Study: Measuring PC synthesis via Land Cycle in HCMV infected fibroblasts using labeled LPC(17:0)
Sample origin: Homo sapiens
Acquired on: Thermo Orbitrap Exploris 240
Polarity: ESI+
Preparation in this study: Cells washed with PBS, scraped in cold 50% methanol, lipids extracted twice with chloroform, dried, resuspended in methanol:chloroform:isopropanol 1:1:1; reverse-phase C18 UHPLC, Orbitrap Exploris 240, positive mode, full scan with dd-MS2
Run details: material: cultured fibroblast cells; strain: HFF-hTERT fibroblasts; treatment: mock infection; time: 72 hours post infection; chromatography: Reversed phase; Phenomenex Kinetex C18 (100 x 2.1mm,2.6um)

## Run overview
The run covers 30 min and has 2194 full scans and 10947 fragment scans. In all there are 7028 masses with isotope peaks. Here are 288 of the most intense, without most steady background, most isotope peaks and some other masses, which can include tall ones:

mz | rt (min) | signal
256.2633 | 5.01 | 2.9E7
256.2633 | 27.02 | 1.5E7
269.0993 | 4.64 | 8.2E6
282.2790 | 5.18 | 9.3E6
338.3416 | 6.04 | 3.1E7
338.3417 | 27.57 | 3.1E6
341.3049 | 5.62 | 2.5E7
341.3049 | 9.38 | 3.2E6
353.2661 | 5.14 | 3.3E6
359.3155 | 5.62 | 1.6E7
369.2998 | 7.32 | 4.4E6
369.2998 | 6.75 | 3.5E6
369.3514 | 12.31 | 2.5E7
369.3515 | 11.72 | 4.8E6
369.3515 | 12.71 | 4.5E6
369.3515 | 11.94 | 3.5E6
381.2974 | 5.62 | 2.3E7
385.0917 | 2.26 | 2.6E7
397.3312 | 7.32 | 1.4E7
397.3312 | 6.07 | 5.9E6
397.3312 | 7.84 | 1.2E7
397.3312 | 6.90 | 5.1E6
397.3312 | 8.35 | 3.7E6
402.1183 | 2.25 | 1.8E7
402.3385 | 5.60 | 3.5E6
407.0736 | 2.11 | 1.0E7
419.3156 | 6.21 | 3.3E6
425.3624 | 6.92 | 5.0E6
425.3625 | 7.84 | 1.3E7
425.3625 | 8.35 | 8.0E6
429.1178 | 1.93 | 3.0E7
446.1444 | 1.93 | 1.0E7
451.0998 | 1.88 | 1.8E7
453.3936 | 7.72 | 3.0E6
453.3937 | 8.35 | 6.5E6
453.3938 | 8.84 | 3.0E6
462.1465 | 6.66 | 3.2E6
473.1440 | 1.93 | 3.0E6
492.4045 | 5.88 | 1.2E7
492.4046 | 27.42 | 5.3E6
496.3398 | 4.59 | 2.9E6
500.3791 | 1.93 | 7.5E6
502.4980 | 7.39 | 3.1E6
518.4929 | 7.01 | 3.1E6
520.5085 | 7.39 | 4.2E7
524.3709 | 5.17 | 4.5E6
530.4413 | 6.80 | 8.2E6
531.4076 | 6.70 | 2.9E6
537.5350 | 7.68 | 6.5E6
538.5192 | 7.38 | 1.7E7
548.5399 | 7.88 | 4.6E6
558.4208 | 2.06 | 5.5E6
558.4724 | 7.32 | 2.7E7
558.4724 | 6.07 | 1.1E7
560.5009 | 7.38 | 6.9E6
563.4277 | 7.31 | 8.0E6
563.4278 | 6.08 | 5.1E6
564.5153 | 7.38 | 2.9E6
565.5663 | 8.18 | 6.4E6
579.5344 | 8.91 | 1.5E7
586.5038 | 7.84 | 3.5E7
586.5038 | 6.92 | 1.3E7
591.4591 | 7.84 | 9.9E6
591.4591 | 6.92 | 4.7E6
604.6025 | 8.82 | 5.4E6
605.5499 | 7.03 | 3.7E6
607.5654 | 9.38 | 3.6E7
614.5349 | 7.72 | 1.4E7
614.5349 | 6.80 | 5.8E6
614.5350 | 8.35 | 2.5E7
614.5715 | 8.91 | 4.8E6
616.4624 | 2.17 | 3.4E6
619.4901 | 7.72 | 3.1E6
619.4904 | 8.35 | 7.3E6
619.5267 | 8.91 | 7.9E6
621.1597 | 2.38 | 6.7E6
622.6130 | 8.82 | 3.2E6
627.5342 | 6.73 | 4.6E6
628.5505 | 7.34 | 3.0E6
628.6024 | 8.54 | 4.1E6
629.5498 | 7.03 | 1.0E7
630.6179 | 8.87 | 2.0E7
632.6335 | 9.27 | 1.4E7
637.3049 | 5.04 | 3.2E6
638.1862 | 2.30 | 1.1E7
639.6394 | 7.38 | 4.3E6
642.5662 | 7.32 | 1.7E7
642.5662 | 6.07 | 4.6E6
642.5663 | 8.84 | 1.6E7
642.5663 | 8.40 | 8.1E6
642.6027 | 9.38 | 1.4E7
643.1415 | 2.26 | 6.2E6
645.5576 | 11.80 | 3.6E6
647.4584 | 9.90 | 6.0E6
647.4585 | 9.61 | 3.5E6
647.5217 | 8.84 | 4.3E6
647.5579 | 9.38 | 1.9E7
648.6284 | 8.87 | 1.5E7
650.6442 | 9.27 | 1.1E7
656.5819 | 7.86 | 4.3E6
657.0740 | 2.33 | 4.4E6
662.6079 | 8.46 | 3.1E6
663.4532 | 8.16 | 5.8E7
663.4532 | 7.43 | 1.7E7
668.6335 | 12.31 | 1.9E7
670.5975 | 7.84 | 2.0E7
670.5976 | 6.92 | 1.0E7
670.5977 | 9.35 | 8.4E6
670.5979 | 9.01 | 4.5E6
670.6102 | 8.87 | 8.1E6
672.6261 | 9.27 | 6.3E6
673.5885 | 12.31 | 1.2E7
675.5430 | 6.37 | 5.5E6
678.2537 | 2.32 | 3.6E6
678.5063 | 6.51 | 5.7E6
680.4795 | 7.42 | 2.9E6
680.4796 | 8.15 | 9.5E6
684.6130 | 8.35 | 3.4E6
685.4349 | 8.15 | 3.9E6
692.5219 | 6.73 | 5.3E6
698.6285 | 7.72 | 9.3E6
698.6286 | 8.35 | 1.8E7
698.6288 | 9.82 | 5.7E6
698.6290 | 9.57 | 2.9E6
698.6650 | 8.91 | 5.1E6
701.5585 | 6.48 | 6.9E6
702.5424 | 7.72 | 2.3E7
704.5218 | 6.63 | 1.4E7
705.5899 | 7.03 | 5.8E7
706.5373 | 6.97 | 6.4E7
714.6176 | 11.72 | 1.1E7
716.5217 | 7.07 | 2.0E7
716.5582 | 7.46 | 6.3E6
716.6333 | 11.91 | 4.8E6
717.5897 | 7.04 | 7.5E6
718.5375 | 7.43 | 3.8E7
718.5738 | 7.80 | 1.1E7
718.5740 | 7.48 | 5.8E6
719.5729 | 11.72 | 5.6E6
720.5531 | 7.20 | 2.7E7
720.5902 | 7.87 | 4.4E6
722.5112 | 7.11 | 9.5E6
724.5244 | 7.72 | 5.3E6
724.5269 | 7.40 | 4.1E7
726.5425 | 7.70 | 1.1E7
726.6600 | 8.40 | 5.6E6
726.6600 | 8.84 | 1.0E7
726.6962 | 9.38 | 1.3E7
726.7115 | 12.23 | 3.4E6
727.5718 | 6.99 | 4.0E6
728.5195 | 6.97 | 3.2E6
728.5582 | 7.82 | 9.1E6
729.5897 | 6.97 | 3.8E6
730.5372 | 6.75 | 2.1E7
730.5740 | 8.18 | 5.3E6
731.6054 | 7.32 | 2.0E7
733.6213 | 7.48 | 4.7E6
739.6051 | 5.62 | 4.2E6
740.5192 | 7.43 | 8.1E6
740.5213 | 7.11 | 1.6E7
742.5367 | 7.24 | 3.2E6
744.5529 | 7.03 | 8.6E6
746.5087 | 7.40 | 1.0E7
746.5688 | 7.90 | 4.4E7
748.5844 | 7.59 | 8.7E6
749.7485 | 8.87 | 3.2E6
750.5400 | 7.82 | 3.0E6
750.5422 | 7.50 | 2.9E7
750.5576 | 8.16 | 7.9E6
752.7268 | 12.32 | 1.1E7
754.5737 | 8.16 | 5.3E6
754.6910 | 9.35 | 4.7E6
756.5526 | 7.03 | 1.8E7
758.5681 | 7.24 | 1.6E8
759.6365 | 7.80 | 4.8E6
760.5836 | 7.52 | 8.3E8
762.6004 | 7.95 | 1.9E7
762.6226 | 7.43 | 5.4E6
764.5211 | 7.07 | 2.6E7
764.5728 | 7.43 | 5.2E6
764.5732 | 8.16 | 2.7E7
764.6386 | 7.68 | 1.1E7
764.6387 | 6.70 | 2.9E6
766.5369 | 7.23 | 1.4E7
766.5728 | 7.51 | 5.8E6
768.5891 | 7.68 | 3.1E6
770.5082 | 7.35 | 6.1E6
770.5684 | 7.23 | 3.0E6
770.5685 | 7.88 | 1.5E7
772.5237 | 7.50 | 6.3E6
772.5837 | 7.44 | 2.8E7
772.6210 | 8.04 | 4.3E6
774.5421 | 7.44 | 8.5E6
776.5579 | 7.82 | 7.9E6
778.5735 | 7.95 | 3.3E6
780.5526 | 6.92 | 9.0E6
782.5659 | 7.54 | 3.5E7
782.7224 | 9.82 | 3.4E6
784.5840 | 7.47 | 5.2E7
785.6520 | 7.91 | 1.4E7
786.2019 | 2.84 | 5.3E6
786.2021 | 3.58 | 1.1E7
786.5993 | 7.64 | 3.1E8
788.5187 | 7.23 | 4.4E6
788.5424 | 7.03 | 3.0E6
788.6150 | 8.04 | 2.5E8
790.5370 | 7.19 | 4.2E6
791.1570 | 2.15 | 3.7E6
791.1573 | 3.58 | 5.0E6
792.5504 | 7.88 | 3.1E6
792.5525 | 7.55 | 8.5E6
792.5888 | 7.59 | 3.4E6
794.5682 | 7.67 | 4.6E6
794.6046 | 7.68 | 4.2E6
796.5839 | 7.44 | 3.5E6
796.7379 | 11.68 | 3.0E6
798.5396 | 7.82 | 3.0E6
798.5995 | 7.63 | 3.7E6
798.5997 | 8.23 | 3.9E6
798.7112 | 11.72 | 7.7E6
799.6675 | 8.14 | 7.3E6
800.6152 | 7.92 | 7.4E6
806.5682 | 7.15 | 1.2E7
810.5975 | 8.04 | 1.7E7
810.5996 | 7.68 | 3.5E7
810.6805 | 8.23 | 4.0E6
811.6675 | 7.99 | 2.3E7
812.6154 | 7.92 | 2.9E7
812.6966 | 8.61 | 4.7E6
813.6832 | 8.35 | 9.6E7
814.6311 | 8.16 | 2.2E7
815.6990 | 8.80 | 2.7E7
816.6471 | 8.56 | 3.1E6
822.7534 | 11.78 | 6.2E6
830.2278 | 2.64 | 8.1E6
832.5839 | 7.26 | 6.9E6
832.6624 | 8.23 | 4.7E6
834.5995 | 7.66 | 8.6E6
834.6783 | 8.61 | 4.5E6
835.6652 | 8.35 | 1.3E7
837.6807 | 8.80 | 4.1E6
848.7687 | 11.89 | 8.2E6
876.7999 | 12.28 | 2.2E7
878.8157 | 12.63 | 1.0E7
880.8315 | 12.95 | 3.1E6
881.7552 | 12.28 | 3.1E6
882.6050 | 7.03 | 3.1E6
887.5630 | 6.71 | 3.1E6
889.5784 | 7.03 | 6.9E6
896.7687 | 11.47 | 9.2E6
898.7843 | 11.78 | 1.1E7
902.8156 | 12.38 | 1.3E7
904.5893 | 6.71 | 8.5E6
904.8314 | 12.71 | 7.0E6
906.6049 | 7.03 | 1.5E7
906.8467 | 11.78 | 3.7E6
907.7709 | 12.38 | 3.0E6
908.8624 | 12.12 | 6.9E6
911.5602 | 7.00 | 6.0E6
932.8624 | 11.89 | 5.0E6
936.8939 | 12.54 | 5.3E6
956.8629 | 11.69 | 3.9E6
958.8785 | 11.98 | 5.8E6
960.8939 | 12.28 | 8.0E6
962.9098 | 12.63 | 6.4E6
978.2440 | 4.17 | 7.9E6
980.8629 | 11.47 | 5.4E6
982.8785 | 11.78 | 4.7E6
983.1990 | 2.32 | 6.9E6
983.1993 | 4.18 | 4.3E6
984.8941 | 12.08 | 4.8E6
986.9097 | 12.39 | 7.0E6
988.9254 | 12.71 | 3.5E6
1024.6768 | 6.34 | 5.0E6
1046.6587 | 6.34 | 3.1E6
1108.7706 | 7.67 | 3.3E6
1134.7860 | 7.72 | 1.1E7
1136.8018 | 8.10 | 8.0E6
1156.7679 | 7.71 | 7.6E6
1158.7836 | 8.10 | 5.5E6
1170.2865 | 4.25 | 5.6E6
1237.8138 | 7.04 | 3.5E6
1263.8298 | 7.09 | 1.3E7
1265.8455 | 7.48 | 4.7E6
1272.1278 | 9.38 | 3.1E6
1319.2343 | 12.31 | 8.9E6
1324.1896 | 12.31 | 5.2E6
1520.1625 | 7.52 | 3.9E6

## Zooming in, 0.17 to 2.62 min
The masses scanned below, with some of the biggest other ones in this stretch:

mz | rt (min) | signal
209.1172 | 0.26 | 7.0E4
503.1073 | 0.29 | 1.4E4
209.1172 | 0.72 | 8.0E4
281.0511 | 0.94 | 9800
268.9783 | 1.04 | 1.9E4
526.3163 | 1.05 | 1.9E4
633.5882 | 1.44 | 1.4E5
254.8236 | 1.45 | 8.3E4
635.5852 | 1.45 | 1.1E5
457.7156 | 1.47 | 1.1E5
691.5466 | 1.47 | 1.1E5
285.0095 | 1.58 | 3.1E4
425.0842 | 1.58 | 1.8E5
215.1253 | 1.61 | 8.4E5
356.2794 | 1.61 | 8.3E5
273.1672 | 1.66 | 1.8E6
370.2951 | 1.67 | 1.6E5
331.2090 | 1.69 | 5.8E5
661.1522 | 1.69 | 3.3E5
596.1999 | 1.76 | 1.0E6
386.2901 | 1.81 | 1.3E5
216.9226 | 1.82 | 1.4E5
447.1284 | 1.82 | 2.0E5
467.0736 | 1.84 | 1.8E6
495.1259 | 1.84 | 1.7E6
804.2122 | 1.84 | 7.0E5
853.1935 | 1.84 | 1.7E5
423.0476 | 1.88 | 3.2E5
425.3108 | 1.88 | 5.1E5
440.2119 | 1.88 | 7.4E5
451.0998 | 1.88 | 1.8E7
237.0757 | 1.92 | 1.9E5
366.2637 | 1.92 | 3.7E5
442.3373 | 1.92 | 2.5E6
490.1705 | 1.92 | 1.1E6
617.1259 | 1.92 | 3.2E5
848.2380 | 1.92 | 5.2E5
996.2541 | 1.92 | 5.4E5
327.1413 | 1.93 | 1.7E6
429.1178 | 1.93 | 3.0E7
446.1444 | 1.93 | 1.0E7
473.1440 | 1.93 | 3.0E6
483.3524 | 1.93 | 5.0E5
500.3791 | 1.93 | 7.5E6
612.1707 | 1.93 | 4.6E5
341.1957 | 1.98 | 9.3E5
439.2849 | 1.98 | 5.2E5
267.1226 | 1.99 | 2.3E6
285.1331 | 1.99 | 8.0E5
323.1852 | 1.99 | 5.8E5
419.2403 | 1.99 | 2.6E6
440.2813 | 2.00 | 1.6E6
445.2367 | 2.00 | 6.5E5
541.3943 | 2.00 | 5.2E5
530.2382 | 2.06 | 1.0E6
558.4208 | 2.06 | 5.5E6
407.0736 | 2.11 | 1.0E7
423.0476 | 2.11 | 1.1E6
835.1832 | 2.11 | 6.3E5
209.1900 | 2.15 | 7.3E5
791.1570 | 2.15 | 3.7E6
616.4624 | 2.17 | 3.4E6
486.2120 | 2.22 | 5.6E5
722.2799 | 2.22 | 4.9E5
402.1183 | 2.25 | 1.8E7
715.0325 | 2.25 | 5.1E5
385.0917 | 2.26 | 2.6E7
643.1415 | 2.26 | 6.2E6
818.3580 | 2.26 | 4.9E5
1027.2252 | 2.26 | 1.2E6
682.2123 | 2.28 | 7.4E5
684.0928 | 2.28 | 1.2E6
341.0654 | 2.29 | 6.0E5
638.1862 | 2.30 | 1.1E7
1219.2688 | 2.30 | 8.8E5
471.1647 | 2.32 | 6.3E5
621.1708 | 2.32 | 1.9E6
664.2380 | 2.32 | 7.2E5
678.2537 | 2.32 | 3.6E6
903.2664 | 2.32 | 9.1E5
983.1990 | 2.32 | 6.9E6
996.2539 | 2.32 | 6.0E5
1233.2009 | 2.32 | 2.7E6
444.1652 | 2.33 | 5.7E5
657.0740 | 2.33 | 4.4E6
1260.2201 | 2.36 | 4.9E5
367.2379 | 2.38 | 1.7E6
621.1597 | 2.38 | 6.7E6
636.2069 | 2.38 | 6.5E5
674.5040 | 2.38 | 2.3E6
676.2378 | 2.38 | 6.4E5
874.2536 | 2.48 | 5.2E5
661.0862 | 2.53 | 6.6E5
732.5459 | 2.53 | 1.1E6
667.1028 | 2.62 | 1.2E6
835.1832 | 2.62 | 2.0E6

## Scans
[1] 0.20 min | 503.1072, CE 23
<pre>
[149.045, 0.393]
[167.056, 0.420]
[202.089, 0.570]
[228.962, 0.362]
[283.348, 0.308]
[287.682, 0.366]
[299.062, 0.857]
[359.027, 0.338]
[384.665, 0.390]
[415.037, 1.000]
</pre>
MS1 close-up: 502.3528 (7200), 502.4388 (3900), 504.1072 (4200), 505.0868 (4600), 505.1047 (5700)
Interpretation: Reads as siloxane background ion. A better scan would help confirm this. (p = 0.93)

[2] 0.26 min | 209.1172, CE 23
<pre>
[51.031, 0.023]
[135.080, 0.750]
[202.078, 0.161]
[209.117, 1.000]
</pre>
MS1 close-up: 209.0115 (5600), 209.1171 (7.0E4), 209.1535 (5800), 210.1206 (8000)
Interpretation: The ion is C12H17O3+. (p = 0.98)

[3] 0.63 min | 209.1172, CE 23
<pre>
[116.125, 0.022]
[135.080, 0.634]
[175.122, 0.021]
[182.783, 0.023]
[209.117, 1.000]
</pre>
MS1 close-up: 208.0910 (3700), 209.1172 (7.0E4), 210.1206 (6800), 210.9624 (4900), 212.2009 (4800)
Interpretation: The ion is C12H17O3+. (p = 0.98)

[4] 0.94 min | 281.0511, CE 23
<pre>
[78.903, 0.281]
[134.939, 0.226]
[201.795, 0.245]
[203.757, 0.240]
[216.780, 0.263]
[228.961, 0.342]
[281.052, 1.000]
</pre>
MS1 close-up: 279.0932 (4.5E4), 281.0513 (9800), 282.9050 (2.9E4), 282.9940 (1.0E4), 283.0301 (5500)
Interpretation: Reads as inorganic or metal-containing ion. (p = 0.65)

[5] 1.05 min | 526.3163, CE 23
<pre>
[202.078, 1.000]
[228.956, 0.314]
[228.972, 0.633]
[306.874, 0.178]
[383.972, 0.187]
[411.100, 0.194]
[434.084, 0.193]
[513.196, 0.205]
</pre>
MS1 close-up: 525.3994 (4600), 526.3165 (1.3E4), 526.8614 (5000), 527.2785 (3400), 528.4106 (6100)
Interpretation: Ranked ion formulas (unconfirmed): C26H49NNaO6S+, score 0.09.

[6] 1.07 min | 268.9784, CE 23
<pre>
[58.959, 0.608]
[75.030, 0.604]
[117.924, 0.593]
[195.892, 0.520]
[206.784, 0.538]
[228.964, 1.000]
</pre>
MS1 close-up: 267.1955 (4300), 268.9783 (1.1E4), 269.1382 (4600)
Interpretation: Reads as inorganic or metal-containing ion. (p = 0.65)

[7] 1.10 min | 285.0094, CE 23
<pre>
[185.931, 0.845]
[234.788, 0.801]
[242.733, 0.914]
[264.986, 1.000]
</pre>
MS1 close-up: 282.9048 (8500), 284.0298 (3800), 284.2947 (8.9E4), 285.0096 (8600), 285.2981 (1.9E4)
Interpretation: Reads as inorganic or metal-containing ion. (p = 0.65) The spectrum may be mixed.

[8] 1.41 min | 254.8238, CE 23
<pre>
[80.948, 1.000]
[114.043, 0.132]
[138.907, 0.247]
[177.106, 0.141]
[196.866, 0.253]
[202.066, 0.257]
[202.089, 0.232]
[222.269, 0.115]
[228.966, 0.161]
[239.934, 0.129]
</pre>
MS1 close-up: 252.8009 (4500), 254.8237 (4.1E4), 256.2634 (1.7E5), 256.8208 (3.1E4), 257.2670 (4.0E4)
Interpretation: Reads as salt cluster ion (Cl4Na5+). (p = 0.97)

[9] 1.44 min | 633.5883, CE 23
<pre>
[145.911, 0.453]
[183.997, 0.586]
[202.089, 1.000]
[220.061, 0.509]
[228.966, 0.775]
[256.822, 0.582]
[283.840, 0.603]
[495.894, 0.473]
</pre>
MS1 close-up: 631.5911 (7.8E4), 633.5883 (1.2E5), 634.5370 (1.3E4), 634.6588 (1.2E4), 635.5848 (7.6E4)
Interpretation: Reads as inorganic or metal-containing ion. (p = 0.65)

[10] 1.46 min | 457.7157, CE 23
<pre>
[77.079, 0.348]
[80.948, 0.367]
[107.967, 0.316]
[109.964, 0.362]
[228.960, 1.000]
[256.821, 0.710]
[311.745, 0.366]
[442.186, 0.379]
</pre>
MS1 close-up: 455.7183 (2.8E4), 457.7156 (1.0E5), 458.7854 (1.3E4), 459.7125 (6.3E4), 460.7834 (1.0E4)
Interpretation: Reads as inorganic or metal-containing ion. (p = 0.65)

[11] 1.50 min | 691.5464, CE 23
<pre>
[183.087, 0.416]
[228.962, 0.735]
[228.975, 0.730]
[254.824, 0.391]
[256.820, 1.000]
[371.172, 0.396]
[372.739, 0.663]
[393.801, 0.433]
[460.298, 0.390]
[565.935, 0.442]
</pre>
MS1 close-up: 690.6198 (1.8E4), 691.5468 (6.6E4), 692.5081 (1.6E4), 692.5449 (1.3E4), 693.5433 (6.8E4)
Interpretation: Reads as inorganic or metal-containing ion. (p = 0.65)

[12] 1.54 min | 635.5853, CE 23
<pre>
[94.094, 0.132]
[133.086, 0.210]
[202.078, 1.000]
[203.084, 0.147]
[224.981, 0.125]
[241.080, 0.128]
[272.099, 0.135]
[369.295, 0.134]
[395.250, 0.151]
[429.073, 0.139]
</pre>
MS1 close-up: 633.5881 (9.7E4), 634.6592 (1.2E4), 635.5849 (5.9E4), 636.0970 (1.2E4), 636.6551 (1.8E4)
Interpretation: Unknown.

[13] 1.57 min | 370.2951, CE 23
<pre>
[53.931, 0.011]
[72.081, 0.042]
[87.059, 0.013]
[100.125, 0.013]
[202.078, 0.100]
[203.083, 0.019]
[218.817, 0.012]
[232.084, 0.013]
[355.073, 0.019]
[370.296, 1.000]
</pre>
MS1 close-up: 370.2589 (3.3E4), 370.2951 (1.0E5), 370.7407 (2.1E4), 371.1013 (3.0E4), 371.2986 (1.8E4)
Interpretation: Ion formula probably C21H40NO4+. A better scan would help confirm this.

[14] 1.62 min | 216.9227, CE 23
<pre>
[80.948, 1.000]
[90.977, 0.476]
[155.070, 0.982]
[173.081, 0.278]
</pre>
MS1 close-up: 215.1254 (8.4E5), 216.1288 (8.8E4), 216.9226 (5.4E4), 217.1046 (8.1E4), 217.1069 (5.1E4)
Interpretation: Reads as salt cluster ion (C2H2O4ClNa4+). (p = 0.97) The spectrum may be mixed.

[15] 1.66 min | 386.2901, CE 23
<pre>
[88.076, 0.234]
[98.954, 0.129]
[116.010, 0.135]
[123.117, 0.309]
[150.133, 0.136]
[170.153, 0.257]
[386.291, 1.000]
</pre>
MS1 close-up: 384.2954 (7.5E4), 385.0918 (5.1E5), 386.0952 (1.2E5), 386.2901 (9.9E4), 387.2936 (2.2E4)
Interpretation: Peaks explained: 170.153 C10H20NO+, 123.117 C9H15+, 88.076 C4H10NO+. Ion formula probably C21H40NO5+. (p = 0.74) Class: Fatty Acyls. The spectrum may be mixed.
Possible structures for C21H39NO5 [M+H]+ (probability): 18% COC(=O)CCCCCCCCC(=O)OC1CC(C)(C)N(OC)C(C)(C)C1; 82% none of these

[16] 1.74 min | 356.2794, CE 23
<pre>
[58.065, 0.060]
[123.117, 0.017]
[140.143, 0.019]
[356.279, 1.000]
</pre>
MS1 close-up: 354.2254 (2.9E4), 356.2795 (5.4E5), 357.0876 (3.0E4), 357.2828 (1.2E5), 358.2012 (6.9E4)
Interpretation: Assigned ions: 140.143 C9H18N+, 123.117 C9H15+, 58.065 C3H8N+. Ion C20H38NO4+, likely [M+H]+ of C20H37NO4; structure open. (p = 0.98). Class: Fatty Acyls.
Possible structures for C20H37NO4 [M+H]+ (probability): 11% COC(=O)CCCCCCCCC(=O)OC1CC(C)(C)NC(C)(C)C1 (in silico); 3% CCC(C)(CC(C)(C)C(=O)OC)C(=O)OC1CC(C)(C)NC(C)(C)C1; 86% none of these

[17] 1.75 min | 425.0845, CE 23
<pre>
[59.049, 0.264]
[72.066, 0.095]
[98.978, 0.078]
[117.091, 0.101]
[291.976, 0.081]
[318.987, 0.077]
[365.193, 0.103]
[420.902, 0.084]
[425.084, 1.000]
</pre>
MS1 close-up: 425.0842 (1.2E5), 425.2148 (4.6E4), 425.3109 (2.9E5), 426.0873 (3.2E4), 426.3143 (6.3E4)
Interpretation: Reads as inorganic or metal-containing ion. A better scan would help confirm this. (p = 0.78) The spectrum may be mixed.

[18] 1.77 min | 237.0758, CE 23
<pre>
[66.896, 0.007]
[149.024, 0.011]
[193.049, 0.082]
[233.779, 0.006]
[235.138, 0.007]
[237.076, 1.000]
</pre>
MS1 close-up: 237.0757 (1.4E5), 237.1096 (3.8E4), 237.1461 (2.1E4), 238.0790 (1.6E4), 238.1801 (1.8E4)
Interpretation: Assigned ions: 193.049 C10H9O4+, 149.024 C8H5O3+. Ion formula probably C12H13O5+. (p = 0.83).
Possible structures for C12H12O5 [M+H]+ (probability): 14% 2-ethenoxyethyl 1,3-benzodioxole-5-carboxylate, C=COCCOC(=O)c1ccc2c(c1)OCO2; 5% O=C1OCCOCCOC(=O)c2cccc1c2; 5% 8-methoxy-5-(methoxymethoxy)chromen-2-one, COCOc1ccc(OC)c2oc(=O)ccc12; 76% none of these

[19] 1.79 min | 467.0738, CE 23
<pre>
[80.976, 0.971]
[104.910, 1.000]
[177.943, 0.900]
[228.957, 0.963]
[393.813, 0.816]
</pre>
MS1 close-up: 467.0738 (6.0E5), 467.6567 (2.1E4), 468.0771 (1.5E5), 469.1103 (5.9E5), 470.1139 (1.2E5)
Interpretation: Ion formula probably C22H20KO9+. This ion alone may not settle the call.

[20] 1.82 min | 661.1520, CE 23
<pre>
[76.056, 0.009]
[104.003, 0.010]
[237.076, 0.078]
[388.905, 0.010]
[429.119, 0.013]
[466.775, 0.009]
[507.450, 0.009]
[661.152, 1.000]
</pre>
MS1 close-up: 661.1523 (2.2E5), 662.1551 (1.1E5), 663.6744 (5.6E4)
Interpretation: Assigned product ions: 429.119 C22H21O9+, 237.076 C12H13O5+. Ion formula probably C32H30NaO14+. (p = 0.57).
Possible structures for C32H30O14 [M+Na]+ (probability): 12% O=C(OCCO)c1ccc(C(=O)OCCOC(=O)c2ccc(C(=O)OCCOC(=O)c3ccc(C(=O)OCCO)cc3)cc2)cc1; 88% none of these

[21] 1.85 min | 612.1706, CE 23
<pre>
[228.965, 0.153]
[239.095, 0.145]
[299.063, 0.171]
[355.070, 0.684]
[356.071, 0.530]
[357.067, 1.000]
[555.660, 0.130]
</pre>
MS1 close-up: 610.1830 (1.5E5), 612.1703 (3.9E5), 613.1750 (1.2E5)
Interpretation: Ion formula probably C30H30NO13+. This ion alone may not settle the call.

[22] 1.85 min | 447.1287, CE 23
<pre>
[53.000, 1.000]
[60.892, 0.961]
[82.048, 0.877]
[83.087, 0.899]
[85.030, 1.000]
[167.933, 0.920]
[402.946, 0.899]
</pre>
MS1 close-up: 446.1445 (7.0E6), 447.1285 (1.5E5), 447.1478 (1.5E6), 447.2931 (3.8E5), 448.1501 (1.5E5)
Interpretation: Ion formula probably C22H23O10+. This ion alone may not settle the call. The spectrum may be mixed.

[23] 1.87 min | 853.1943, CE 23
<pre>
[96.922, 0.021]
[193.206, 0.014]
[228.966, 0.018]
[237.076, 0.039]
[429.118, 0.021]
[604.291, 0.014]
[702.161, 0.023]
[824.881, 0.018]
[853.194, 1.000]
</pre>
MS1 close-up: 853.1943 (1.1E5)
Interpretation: Ion formula probably C42H38NaO18+. This ion alone may not settle the call.

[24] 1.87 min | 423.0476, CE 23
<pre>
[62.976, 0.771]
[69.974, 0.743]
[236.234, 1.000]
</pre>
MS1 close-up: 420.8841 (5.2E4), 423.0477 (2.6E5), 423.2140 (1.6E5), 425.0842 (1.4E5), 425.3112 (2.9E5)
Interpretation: Ion formula probably C20H16KO8+. This ion alone may not settle the call.

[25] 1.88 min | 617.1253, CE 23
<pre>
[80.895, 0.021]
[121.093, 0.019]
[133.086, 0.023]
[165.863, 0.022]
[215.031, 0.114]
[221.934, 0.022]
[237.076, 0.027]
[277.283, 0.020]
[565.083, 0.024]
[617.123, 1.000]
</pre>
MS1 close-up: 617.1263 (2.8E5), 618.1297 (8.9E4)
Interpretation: The ion is C30H26NaO13+. A better scan would help confirm this. (p = 0.91).
Possible structures for C30H26O13 [M+Na]+ (probability): 17% Tiliroside, O=C(C=Cc1ccc(O)cc1)OCC1OC(Oc2c(-c3ccc(O)cc3)oc3cc(O)cc(O)c3c2=O)C(O)C(O)C1O; 83% none of these

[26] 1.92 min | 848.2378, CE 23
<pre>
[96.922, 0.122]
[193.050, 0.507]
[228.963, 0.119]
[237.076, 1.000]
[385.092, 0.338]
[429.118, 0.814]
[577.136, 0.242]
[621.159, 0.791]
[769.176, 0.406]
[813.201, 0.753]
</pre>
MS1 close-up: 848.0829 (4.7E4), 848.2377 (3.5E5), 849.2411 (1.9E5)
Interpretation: Losses from the precursor: H2O + NH3 to 813.201. Fragment formulas: 429.118 C22H21O9+, 237.076 C12H13O5+. Ion C42H42NO18+, likely [M+NH4]+ of C42H38O18; structure open. (p = 0.82).
Possible structures for C42H38O18 [M+NH4]+ (probability): 48% O=C(OCCO)c1ccc(C(=O)OCCOC(=O)c2ccc(C(=O)OCCOC(=O)c3ccc(C(=O)OCCOC(=O)c4ccc(C(=O)OCCO)cc4)cc3)cc2)cc1; 52% none of these

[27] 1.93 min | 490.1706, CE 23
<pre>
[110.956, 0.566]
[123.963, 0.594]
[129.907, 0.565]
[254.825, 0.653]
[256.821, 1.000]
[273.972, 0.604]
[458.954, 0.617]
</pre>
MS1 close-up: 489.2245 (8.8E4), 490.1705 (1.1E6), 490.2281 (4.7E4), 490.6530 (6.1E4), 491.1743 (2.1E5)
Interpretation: Ion formula probably C24H28NO10+. This ion alone may not settle the call.

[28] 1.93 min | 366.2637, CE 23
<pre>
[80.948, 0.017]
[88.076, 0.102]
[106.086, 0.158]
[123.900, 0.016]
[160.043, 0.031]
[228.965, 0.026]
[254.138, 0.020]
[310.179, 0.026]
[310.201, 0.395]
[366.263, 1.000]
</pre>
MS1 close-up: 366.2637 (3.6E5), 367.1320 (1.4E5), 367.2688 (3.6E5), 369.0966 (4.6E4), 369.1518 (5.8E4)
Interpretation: Losses from the precursor: C4H8 to 310.201.

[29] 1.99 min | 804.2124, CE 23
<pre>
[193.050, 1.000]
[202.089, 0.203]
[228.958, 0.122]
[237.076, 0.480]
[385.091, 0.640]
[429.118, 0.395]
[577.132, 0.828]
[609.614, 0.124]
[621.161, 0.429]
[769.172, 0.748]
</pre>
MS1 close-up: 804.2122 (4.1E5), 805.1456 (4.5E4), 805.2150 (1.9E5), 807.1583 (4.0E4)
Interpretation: Peaks explained: 577.132 C30H25O12+, 385.091 C20H17O8+, 237.076 C12H13O5+, 193.050 C10H9O4+. Ion C40H38NO17+, likely [M+NH4]+ of C40H34O17; structure open. (p = 0.81).
Possible structures for C40H34O17 [M+NH4]+ (probability): 45% O=C(O)c1ccc(C(=O)OCCOC(=O)c2ccc(C(=O)OCCOC(=O)c3ccc(C(=O)OCCOC(=O)c4ccc(C(=O)OCCO)cc4)cc3)cc2)cc1; 55% none of these

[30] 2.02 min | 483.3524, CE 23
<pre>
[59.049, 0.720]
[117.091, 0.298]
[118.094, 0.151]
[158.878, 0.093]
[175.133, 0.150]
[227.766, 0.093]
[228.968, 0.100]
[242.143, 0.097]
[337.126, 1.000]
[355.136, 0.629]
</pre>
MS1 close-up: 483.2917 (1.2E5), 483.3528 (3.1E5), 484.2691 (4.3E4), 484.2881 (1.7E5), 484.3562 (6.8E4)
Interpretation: Peaks explained: 175.133 C9H19O3+, 117.091 C6H13O2+, 59.049 C3H7O+. Ion formula probably C24H51O9+. Much of the strong signal is not assigned to this ion.

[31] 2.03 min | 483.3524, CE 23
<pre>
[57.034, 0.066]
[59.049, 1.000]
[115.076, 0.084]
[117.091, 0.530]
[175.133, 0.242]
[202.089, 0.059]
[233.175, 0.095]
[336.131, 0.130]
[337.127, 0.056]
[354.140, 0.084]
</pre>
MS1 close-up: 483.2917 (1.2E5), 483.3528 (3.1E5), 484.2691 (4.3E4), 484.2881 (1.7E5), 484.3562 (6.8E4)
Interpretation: Fragments: 233.175 C12H25O4+, 175.133 C9H19O3+, 117.091 C6H13O2+, 115.076 C6H11O2+, 59.049 C3H7O+, 57.034 C3H5O+. Putatively PPG (8) (C24H50O9, [M+H]+): CC(O)COC(C)COC(C)COC(C)COC(C)COC(C)COC(C)COC(C)CO. Compound class: Organooxygen compounds.

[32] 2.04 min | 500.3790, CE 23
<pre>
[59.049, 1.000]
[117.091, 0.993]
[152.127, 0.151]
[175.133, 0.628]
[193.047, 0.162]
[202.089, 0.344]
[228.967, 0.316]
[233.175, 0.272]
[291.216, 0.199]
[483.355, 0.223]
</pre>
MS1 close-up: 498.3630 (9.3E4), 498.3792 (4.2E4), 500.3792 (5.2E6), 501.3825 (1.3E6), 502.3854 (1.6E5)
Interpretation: Elutes with scan 31, and the two masses fit one molecule, C24H50O9, as [M+H]+ there and [M+NH4]+ here. PPG (8), CC(O)COC(C)COC(C)COC(C)COC(C)COC(C)COC(C)COC(C)CO; C24H50O9, [M+NH4]+. No standard was run. (p = 0.90). Class: Organooxygen compounds.
Possible structures for C24H50O9 [M+NH4]+ (probability): 90% PPG (8), CC(O)COC(C)COC(C)COC(C)COC(C)COC(C)COC(C)COC(C)CO; 10% none of these

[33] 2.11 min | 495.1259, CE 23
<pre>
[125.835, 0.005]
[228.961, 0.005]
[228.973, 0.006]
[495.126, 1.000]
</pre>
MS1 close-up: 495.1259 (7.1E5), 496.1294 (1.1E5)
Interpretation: Ion formula probably C24H24NaO10+. This ion alone may not settle the call.

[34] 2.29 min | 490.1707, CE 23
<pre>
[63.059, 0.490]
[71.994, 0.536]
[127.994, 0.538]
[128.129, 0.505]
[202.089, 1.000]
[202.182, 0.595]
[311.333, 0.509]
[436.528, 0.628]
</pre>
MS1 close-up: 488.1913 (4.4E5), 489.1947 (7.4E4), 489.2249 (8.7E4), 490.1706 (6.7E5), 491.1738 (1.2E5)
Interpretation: Ion formula probably C24H28NO10+. This ion alone may not settle the call.

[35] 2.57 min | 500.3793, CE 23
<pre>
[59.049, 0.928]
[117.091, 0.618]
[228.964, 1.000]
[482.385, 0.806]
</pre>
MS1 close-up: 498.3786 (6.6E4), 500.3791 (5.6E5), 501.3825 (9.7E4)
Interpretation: This mass peaks at the same time as that of scan 31, and together they fit one molecule, C24H50O9, as [M+H]+ there and [M+NH4]+ here. The ion is then C24H54NO9+.

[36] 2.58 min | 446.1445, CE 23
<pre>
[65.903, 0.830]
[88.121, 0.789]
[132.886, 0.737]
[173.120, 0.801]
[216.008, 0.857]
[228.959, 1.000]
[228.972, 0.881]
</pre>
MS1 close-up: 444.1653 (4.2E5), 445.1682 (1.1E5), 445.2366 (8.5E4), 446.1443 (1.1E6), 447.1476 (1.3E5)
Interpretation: Ion formula probably C22H24NO9+. This ion alone may not settle the call.

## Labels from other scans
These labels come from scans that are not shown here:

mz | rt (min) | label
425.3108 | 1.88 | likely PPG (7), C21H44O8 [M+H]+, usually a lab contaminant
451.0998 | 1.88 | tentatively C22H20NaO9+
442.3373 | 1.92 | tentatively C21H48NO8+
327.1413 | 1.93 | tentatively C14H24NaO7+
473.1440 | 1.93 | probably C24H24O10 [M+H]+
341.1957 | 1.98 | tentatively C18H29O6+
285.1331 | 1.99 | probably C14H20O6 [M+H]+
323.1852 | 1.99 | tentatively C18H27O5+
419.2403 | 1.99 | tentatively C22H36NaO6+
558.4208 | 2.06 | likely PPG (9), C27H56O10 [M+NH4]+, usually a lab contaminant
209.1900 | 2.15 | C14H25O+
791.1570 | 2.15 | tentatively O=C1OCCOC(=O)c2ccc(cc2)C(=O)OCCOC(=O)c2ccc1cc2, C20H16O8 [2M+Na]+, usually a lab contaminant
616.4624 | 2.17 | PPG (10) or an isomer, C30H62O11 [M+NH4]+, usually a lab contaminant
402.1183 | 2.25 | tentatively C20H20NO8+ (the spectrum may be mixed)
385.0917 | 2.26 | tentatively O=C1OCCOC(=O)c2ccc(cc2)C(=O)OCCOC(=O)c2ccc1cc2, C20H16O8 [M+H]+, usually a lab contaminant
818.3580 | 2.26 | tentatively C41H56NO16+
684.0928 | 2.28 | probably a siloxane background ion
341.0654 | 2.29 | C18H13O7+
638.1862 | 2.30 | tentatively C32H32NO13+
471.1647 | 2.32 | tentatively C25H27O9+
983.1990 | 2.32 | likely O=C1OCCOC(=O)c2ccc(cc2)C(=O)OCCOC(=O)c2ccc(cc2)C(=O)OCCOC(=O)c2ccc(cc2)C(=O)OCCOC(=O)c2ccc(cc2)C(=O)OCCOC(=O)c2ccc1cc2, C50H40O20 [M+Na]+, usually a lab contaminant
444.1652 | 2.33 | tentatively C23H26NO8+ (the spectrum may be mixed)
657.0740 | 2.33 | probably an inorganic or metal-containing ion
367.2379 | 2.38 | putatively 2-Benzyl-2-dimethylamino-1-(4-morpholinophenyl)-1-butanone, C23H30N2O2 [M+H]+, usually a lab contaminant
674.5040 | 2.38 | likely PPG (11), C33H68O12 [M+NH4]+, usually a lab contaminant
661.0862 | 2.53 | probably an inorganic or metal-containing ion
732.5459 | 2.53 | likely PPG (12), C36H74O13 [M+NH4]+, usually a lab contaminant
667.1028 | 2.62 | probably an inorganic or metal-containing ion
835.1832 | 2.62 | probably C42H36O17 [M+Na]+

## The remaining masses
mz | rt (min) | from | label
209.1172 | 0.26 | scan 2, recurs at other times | C12H17O3+ (perhaps background, or a peak's tail)
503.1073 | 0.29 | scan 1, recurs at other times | probably a siloxane background ion (perhaps background, or a peak's tail)
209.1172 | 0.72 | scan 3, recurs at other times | C12H17O3+ (perhaps background, or a peak's tail)
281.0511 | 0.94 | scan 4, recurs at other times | probably an inorganic or metal-containing ion (perhaps background, or a peak's tail)
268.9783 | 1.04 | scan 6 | probably an inorganic or metal-containing ion
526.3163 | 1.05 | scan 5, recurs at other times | unknown (perhaps background, or a peak's tail)
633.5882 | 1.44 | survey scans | probably an isotope peak of 631.5912
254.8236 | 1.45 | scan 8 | probably a salt cluster ion
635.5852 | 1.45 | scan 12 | unknown
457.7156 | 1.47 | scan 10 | probably an inorganic or metal-containing ion
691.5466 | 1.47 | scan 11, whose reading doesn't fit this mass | unknown
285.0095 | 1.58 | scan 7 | probably an inorganic or metal-containing ion
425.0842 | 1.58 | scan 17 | probably an inorganic or metal-containing ion
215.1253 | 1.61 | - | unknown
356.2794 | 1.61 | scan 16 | probably C20H37NO4 [M+H]+
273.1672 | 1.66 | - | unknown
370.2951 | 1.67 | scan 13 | tentatively C21H40NO4+
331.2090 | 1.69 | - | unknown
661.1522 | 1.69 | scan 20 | tentatively C32H30NaO14+
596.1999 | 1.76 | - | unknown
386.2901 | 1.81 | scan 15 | tentatively C21H40NO5+ (the spectrum may be mixed)
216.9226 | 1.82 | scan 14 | probably a salt cluster ion
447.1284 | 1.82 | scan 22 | tentatively C22H23O10+ (the spectrum may be mixed)
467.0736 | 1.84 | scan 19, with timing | probably [M+K]+ of the molecule that gives 451.0998 (tentatively C22H20O9)
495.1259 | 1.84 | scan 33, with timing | probably [M+Na]+ of the molecule that gives 473.1440 (C24H24O10)
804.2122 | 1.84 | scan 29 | probably C40H34O17 [M+NH4]+
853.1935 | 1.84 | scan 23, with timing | probably [M+Na]+ of the molecule that gives 848.2380 (C42H38O18)
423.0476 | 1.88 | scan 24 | tentatively C20H16KO8+
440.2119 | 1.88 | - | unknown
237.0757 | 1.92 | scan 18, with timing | C12H13O5+, probably an in-source fragment of the molecule that gives 804.2122 (C40H34O17)
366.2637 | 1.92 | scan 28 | unknown
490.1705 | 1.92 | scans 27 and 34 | tentatively C24H28NO10+
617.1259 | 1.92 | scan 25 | probably C30H26NaO13+
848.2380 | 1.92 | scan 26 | probably C42H38O18 [M+NH4]+
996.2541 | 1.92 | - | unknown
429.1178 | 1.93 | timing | probably [M+H]+ of the molecule that gives 451.0998 (tentatively C22H20O9)
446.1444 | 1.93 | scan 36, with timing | probably [M+NH4]+ of the molecule that gives 451.0998 (tentatively C22H20O9)
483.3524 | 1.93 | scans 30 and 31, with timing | probably [M+H]+ of the molecule that gives 500.3791 (PPG (8)), usually a lab contaminant
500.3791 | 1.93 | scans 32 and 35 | PPG (8), C24H50O9 [M+NH4]+, usually a lab contaminant
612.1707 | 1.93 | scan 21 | tentatively C30H30NO13+
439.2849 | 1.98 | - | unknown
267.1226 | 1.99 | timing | probably [M+H-H2O]+ of the molecule that gives 285.1331 (C14H20O6)
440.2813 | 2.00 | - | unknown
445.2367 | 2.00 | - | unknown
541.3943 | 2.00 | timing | probably [M+H]+ of the molecule that gives 558.4208 (likely PPG (9)), usually a lab contaminant
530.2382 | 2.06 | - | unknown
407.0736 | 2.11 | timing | probably [M+Na]+ of the molecule that gives 791.1570 (C20H16O8), usually a lab contaminant
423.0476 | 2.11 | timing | probably [M+K]+ of the molecule that gives 791.1570 (C20H16O8), usually a lab contaminant
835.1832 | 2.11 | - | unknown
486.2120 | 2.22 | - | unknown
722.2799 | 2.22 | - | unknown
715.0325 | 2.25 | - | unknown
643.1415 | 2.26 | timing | probably [M+Na]+ of the molecule that gives 638.1862 (tentatively C32H28O13)
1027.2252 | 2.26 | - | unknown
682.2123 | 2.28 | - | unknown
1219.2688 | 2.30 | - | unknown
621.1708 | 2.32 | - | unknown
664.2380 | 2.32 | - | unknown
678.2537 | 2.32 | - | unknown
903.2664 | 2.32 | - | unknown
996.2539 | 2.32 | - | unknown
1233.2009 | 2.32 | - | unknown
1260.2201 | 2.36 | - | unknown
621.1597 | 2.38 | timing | probably [M+H]+ of the molecule that gives 638.1862 (tentatively C32H28O13)
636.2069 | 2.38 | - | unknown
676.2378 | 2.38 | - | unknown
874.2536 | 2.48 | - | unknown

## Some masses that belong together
- At 1.84 min, 2 masses probably come from one molecule, C40H34O17: 804.2122 [M+NH4]+ and 237.0757 fragment.
- At 1.88 min, 4 masses probably come from one molecule, C22H20O9: 451.0998 [M+Na]+, 429.1178 [M+H]+, 446.1444 [M+NH4]+ and 467.0736 [M+K]+.
- At 1.92 min, 2 masses probably come from one molecule, C42H38O18: 848.2380 [M+NH4]+ and 853.1935 [M+Na]+.
- At 1.93 min, 2 masses probably come from one molecule, PPG (8) (C24H50O9), usually a lab contaminant: 500.3791 [M+NH4]+ and 483.3524 [M+H]+.
- At 1.93 min, 2 masses probably come from one molecule, C24H24O10: 473.1440 [M+H]+ and 495.1259 [M+Na]+.
- At 1.99 min, 2 masses probably come from one molecule, C14H20O6: 285.1331 [M+H]+ and 267.1226 [M+H-H2O]+.
- At 2.06 min, 2 masses probably come from one molecule, likely PPG (9) (C27H56O10), usually a lab contaminant: 558.4208 [M+NH4]+ and 541.3943 [M+H]+.
- At 2.15 min, 3 masses probably come from one molecule, tentatively O=C1OCCOC(=O)c2ccc(cc2)C(=O)OCCOC(=O)c2ccc1cc2 (C20H16O8), usually a lab contaminant: 791.1570 [2M+Na]+, 407.0736 [M+Na]+ and 423.0476 [M+K]+.
- At 2.30 min, 3 masses probably come from one molecule, C32H28O13: 638.1862 [M+NH4]+, 621.1597 [M+H]+ and 643.1415 [M+Na]+.